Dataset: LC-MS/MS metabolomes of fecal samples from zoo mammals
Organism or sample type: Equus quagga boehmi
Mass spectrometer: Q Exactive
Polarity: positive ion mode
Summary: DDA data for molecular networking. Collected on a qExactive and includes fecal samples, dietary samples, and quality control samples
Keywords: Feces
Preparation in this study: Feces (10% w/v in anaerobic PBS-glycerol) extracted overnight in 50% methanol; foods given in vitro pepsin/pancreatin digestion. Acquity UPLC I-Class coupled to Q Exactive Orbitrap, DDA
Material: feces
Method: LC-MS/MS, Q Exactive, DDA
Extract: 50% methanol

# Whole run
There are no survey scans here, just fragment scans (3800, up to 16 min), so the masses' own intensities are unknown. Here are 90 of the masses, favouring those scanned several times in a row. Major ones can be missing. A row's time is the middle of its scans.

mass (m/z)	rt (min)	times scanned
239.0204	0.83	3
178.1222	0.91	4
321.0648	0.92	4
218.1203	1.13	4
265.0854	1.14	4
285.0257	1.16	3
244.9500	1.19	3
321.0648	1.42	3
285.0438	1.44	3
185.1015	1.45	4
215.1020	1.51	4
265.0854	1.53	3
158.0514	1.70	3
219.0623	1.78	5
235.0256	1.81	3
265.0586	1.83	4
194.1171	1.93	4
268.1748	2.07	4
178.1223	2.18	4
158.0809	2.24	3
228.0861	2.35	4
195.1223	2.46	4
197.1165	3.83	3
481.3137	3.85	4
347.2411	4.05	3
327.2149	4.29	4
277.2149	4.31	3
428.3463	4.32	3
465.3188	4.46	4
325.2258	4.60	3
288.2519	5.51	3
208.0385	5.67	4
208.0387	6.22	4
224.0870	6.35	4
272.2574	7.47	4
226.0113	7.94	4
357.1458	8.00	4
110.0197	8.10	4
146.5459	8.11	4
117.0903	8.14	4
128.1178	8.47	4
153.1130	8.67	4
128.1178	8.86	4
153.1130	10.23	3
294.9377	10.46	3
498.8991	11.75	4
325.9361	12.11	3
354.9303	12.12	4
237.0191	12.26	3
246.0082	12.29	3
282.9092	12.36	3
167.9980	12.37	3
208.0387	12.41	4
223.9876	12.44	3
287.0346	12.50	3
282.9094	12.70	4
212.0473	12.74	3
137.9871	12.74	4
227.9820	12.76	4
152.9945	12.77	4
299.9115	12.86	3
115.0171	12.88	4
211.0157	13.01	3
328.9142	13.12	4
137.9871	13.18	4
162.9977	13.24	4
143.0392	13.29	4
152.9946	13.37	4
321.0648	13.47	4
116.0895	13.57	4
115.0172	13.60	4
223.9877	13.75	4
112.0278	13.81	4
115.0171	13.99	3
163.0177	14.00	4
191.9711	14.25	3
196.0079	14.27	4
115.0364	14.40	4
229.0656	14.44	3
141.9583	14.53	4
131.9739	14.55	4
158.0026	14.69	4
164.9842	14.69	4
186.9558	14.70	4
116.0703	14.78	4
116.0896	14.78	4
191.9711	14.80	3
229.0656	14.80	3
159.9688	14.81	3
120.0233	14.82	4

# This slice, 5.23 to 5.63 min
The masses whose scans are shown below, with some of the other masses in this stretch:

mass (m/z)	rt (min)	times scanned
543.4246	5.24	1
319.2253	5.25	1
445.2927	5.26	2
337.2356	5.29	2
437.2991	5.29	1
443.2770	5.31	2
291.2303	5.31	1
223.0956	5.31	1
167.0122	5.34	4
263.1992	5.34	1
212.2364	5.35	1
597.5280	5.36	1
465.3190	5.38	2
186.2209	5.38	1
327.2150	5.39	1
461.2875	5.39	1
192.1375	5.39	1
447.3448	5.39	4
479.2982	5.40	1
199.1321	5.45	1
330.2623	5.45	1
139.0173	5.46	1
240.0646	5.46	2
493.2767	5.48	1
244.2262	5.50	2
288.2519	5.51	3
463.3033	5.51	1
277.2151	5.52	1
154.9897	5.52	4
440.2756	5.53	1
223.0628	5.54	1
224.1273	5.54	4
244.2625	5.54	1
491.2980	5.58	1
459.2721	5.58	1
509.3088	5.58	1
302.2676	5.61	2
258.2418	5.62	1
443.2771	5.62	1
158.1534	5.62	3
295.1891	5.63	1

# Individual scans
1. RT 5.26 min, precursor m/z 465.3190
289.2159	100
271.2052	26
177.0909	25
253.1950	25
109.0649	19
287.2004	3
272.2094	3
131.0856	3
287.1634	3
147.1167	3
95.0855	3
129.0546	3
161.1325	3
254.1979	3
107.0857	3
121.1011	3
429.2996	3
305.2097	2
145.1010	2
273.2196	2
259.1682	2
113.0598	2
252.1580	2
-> Composition C27H45O6+; not identified further.
Annotated peaks: 109.0649 C7H9O+ | 177.0909 C11H13O2+ | 253.1950 C19H25+ | 271.2052 C19H27O+ loss of C8H18O5 | 289.2159 C19H29O2+ loss of C8H16O4

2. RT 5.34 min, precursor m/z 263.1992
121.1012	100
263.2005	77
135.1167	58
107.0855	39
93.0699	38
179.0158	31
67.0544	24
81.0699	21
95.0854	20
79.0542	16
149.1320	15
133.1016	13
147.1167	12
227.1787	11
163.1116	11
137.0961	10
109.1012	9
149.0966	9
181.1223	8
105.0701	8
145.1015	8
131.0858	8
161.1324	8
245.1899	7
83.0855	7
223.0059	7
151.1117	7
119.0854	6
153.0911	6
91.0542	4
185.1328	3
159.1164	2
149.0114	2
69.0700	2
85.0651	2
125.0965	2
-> Composition C17H27O2+; not identified further.
Annotated peaks: 67.0544 C5H7+ loss of C12H20O2 | 79.0542 C6H7+ loss of C11H20O2 | 81.0699 C6H9+ loss of C11H18O2 | 83.0855 C6H11+ loss of C11H16O2 | 93.0699 C7H9+ loss of C10H18O2 | 95.0854 C7H11+ loss of C10H16O2 | 105.0701 C8H9+ loss of C9H18O2 | 107.0855 C8H11+ loss of C9H16O2 | 109.1012 C8H13+ loss of C9H14O2 | 119.0854 C9H11+ loss of C8H16O2 | 121.1012 C9H13+ loss of C8H14O2 | 131.0858 C10H11+ loss of C7H16O2 | 133.1016 C10H13+ loss of C7H14O2 | 135.1167 C10H15+ loss of C7H12O2 | 137.0961 C9H13O+ loss of C8H14O | 145.1015 C11H13+ loss of C6H14O2 | 147.1167 C11H15+ loss of C6H12O2 | 149.0966 C10H13O+ loss of C7H14O | 149.1320 C11H17+ loss of C6H10O2 | 151.1117 C10H15O+ loss of C7H12O | 153.0911 C9H13O2+ loss of C8H14 | 161.1324 C12H17+ loss of C5H10O2 | 163.1116 C11H15O+ loss of C6H12O | 181.1223 C11H17O2+ loss of C6H10 | 227.1787 C17H23+ loss of 2 H2O | 245.1899 C17H25O+ loss of H2O | 263.2005 precursor

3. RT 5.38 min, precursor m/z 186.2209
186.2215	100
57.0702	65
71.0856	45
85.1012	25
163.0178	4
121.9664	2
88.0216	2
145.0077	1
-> Composition C12H28N+; not identified further.
Annotated peaks: 57.0702 C4H9+ loss of C8H19N | 71.0856 C5H11+ loss of C7H17N | 85.1012 C6H13+ loss of C6H15N | 186.2215 precursor

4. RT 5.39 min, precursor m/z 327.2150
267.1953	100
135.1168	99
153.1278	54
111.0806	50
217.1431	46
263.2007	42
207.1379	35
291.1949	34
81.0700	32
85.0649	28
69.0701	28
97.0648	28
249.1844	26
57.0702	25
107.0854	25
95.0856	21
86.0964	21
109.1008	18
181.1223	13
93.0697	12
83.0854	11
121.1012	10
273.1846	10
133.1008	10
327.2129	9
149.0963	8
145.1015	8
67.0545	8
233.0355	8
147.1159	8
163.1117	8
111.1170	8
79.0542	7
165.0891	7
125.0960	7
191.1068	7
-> Precursor loses 2 H2O to 291.1949, C2H4O2 to 267.1953, CH2O2 + H2O to 263.2007. Small ions: 163.1117 C11H15O+, 149.0963 C10H13O+, 145.1015 C11H13+, 135.1168 C10H15+, 133.1008 C10H13+, 125.0960 C8H13O+, 121.1012 C9H13+, 111.1170 C8H15+, 111.0806 C7H11O+, 109.1008 C8H13+, 107.0854 C8H11+, 97.0648 C6H9O+, 95.0856 C7H11+, 93.0697 C7H9+, 86.0964 C5H12N+, 85.0649 C5H9O+, 83.0854 C6H11+, 81.0700 C6H9+, 79.0542 C6H7+, 69.0701 C5H9+, 67.0545 C5H7+, 57.0702 C4H9+.

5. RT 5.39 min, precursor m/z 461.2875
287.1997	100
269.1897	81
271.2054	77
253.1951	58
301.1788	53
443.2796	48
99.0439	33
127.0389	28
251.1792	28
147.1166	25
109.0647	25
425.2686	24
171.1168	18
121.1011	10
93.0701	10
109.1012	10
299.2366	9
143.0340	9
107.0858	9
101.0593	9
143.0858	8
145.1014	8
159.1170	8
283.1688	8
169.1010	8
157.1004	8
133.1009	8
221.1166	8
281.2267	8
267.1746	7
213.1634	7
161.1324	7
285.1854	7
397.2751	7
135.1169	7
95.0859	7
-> Composition C27H41O6+; not identified further.
Annotated peaks: 93.0701 C7H9+ | 95.0859 C7H11+ | 99.0439 C5H7O2+ | 101.0593 C5H9O2+ | 107.0858 C8H11+ | 109.0647 C7H9O+ | 109.1012 C8H13+ | 121.1011 C9H13+ | 127.0389 C6H7O3+ | 133.1009 C10H13+ | 135.1169 C10H15+ | 143.0340 C6H7O4+ | 143.0858 C11H11+ | 145.1014 C11H13+ | 147.1166 C11H15+ | 157.1004 C12H13+ | 159.1170 C12H15+ | 161.1324 C12H17+ | 169.1010 C13H13+ | 171.1168 C13H15+ | 213.1634 C16H21+ | 221.1166 C13H17O3+ | 251.1792 C19H23+ | 253.1951 C19H25+ | 267.1746 C19H23O+ loss of C8H18O5 | 269.1897 C19H25O+ loss of C8H16O5 | 271.2054 C19H27O+ loss of C8H14O5 | 281.2267 C21H29+ loss of C6H12O6 | 283.1688 C19H23O2+ loss of C8H18O4 | 285.1854 C19H25O2+ loss of C8H16O4 | 287.1997 C19H27O2+ loss of C8H14O4 | 299.2366 C21H31O+ loss of C6H10O5 | 301.1788 C19H25O3+ loss of C8H16O3 | 397.2751 C26H37O3+ loss of CH2O2 + H2O | 425.2686 C27H37O4+ loss of 2 H2O | 443.2796 C27H39O5+ loss of H2O

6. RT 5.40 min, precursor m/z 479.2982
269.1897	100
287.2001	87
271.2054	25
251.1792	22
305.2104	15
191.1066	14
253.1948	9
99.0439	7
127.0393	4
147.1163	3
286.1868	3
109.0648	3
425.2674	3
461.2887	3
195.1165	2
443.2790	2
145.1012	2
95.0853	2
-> Composition C27H43O7+; not identified further.
Annotated peaks: 99.0439 C5H7O2+ | 191.1066 C12H15O2+ | 251.1792 C19H23+ | 253.1948 C19H25+ | 269.1897 C19H25O+ | 271.2054 C19H27O+ | 287.2001 C19H27O2+ loss of C8H16O5 | 305.2104 C19H29O3+ loss of C8H14O4

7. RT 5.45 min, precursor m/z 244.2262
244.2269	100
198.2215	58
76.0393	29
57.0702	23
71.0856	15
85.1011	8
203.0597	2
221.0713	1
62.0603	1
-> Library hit: CCCCCCCCCCCCNCC(=O)O; C14H29NO2; [M+H]+. The spectrum does not place double bonds or branches.
Annotated peaks: 57.0702 C4H9+ loss of C10H21NO2 | 71.0856 C5H11+ loss of C9H19NO2 | 76.0393 C2H6NO2+ loss of C12H24 | 85.1011 C6H13+ loss of C8H17NO2 | 198.2215 C13H28N+ loss of CH2O2 | 244.2269 precursor

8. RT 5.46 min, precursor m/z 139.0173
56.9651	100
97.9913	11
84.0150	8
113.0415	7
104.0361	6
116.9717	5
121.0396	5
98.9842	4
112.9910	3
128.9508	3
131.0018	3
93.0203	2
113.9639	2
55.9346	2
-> Likely calcium adduct ion: CaC4H7N2O+.

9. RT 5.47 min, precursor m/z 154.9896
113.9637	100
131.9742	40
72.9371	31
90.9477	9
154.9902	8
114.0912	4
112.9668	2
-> Reads as inorganic or metal-containing ion.

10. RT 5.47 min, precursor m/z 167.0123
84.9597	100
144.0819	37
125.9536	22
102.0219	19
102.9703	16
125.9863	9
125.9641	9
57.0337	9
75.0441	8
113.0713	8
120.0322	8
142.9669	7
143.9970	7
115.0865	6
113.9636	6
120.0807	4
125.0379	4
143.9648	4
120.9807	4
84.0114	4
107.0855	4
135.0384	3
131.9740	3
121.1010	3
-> Likely calcium adduct ion: CaC5H7N2O2+.

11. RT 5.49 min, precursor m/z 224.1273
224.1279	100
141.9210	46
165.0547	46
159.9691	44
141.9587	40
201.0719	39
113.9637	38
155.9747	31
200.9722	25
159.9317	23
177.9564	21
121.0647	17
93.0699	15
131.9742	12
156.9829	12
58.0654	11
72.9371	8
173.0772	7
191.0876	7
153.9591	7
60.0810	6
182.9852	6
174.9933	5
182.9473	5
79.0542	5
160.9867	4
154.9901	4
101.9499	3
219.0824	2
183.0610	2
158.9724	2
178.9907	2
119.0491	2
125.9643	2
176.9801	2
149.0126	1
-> Best ion formula, uncertain: C12H18NO3+. This spectrum alone may not be enough to confirm it. Some main peaks are unassigned, so the spectrum may be mixed.

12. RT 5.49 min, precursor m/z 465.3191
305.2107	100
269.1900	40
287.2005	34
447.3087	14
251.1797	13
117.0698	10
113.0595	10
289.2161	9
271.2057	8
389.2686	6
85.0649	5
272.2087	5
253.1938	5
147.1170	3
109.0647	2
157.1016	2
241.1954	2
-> C27H45O6+; most likely C27H44O6 as [M+H]+. No structure assigned.
Annotated peaks: 85.0649 C5H9O+ | 113.0595 C6H9O2+ | 117.0698 C9H9+ | 251.1797 C19H23+ | 271.2057 C19H27O+ loss of C8H18O5 | 287.2005 C19H27O2+ loss of C8H18O4 | 289.2161 C19H29O2+ loss of C8H16O4 | 305.2107 C19H29O3+ loss of C8H16O3 | 389.2686 C24H37O4+ loss of C3H8O2
Chance of each structure for C27H44O6 [M+H]+: atroviolacegenin, CC1C2C(CC3C4CC(O)C5CC(O)C(O)CC5(C)C4CCC32C)OC12CCC(CO)CO2 0.30 | none of these 0.70

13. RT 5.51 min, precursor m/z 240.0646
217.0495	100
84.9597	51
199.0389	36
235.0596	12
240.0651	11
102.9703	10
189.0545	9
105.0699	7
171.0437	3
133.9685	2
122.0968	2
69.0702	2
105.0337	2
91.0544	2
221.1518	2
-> Likely calcium adduct ion: CaC8H14N3O3+.

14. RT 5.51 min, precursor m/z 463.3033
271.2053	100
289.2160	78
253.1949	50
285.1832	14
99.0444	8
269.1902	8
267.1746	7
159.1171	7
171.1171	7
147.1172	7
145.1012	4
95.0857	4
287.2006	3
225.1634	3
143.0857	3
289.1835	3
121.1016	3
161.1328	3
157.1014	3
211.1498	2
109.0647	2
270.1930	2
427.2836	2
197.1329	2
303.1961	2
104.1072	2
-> C27H43O6+; most likely C27H42O6 as [M+H]+. No structure assigned.
Annotated peaks: 99.0444 C5H7O2+ | 147.1172 C11H15+ | 159.1171 C12H15+ | 171.1171 C13H15+ | 253.1949 C19H25+ | 269.1902 C19H25O+ loss of C8H18O5 | 271.2053 C19H27O+ loss of C8H16O5 | 289.2160 C19H29O2+ loss of C8H14O4

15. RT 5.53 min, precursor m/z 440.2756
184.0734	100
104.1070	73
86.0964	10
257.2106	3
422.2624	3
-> Lipid: LPC 12:0 (C20H42NO7P, [M+H]+).
Annotated peaks: 86.0964 C5H12N+ | 104.1070 C5H14NO+ | 184.0734 C5H15NO4P+

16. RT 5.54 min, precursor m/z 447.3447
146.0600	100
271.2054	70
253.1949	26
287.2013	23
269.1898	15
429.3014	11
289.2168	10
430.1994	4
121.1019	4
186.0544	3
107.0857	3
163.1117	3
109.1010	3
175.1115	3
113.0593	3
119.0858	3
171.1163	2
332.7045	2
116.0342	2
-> Best ion formula, uncertain: C28H47O4+. This scan alone may not settle the call. Some main peaks are unassigned, so the spectrum may be mixed.

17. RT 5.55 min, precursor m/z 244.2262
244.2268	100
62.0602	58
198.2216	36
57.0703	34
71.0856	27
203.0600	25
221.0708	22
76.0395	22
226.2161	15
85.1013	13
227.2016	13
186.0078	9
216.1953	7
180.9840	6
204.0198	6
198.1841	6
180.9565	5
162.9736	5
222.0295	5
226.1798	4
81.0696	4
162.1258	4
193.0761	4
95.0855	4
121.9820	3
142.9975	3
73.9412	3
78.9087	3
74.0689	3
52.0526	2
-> Lipid: NAE 12:0 (C14H29NO2, [M+H]+).
Annotated peaks: 57.0703 C4H9+ loss of C10H21NO2 | 62.0602 C2H8NO+ loss of C12H22O | 71.0856 C5H11+ loss of C9H19NO2 | 76.0395 C2H6NO2+ loss of C12H24 | 81.0696 C6H9+ | 85.1013 C6H13+ loss of C8H17NO2 | 95.0855 C7H11+ | 198.2216 C13H28N+ loss of CH2O2 | 216.1953 C12H26NO2+ loss of C2H4 | 226.2161 C14H28NO+ loss of H2O | 244.2268 precursor

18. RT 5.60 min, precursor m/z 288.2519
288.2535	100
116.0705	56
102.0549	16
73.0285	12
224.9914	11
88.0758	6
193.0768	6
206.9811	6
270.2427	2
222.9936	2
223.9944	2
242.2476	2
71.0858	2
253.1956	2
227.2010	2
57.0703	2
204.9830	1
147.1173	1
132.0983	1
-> C16H34NO3+; most likely C16H33NO3 as [M+H]+. No structure assigned.
Annotated peaks: 73.0285 C3H5O2+ | 88.0758 C4H10NO+ | 102.0549 C4H8NO2+ loss of C12H26O | 116.0705 C5H10NO2+ loss of C11H24O | 242.2476 C15H32NO+ loss of CH2O2 | 270.2427 C16H32NO2+ loss of H2O | 288.2535 precursor
Chance of each structure for C16H33NO3 [M+H]+: 2-(dodecylamino)-3-hydroxybutanoic acid, CCCCCCCCCCCCNC(C(=O)O)C(C)O 0.11 | Lauryl diethanolamide, CCCCCCCCCCCC(=O)N(CCO)CCO 0.08 | none of these 0.81

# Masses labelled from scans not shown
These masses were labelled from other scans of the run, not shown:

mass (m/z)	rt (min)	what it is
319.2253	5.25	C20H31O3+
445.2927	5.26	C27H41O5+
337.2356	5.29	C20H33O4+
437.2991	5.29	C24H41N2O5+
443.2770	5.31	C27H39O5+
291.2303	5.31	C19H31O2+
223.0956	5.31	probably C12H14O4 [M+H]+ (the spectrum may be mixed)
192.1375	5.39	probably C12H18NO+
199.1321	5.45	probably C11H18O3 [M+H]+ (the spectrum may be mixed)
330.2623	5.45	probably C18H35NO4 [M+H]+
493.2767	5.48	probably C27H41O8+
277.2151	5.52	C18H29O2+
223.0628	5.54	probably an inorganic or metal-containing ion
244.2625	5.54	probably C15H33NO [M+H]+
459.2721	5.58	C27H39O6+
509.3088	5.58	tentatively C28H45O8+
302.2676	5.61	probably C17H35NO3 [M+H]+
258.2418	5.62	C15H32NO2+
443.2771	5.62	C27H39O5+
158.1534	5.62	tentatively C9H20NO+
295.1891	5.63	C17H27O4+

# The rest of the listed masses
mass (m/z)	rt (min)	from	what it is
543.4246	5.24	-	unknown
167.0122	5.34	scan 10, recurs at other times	probably a calcium adduct ion (perhaps background, or a peak's tail)
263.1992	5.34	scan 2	C17H27O2+
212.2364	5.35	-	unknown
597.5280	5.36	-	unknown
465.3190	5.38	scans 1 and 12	probably C27H44O6 [M+H]+
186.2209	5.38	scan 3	C12H28N+
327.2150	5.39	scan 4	unknown
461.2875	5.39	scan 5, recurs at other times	C27H41O6+ (perhaps background, or a peak's tail)
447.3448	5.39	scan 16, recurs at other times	tentatively C28H47O4+ (the spectrum may be mixed) (perhaps background, or a peak's tail)
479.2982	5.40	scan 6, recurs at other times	C27H43O7+ (perhaps background, or a peak's tail)
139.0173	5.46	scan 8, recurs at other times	probably a calcium adduct ion (perhaps background, or a peak's tail)
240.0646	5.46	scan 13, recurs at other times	probably a calcium adduct ion (perhaps background, or a peak's tail)
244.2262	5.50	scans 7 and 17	putatively CCCCCCCCCCCCNCC(=O)O or an isomer, C14H29NO2 [M+H]+, usually a lab contaminant
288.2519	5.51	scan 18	probably C16H33NO3 [M+H]+
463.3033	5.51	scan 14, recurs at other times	probably C27H42O6 [M+H]+ (perhaps background, or a peak's tail)
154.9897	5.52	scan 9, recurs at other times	probably an inorganic or metal-containing ion (perhaps background, or a peak's tail)
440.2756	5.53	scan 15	LPC 12:0, C20H42NO7P [M+H]+
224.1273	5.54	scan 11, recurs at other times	tentatively C12H18NO3+ (the spectrum may be mixed) (perhaps background, or a peak's tail)
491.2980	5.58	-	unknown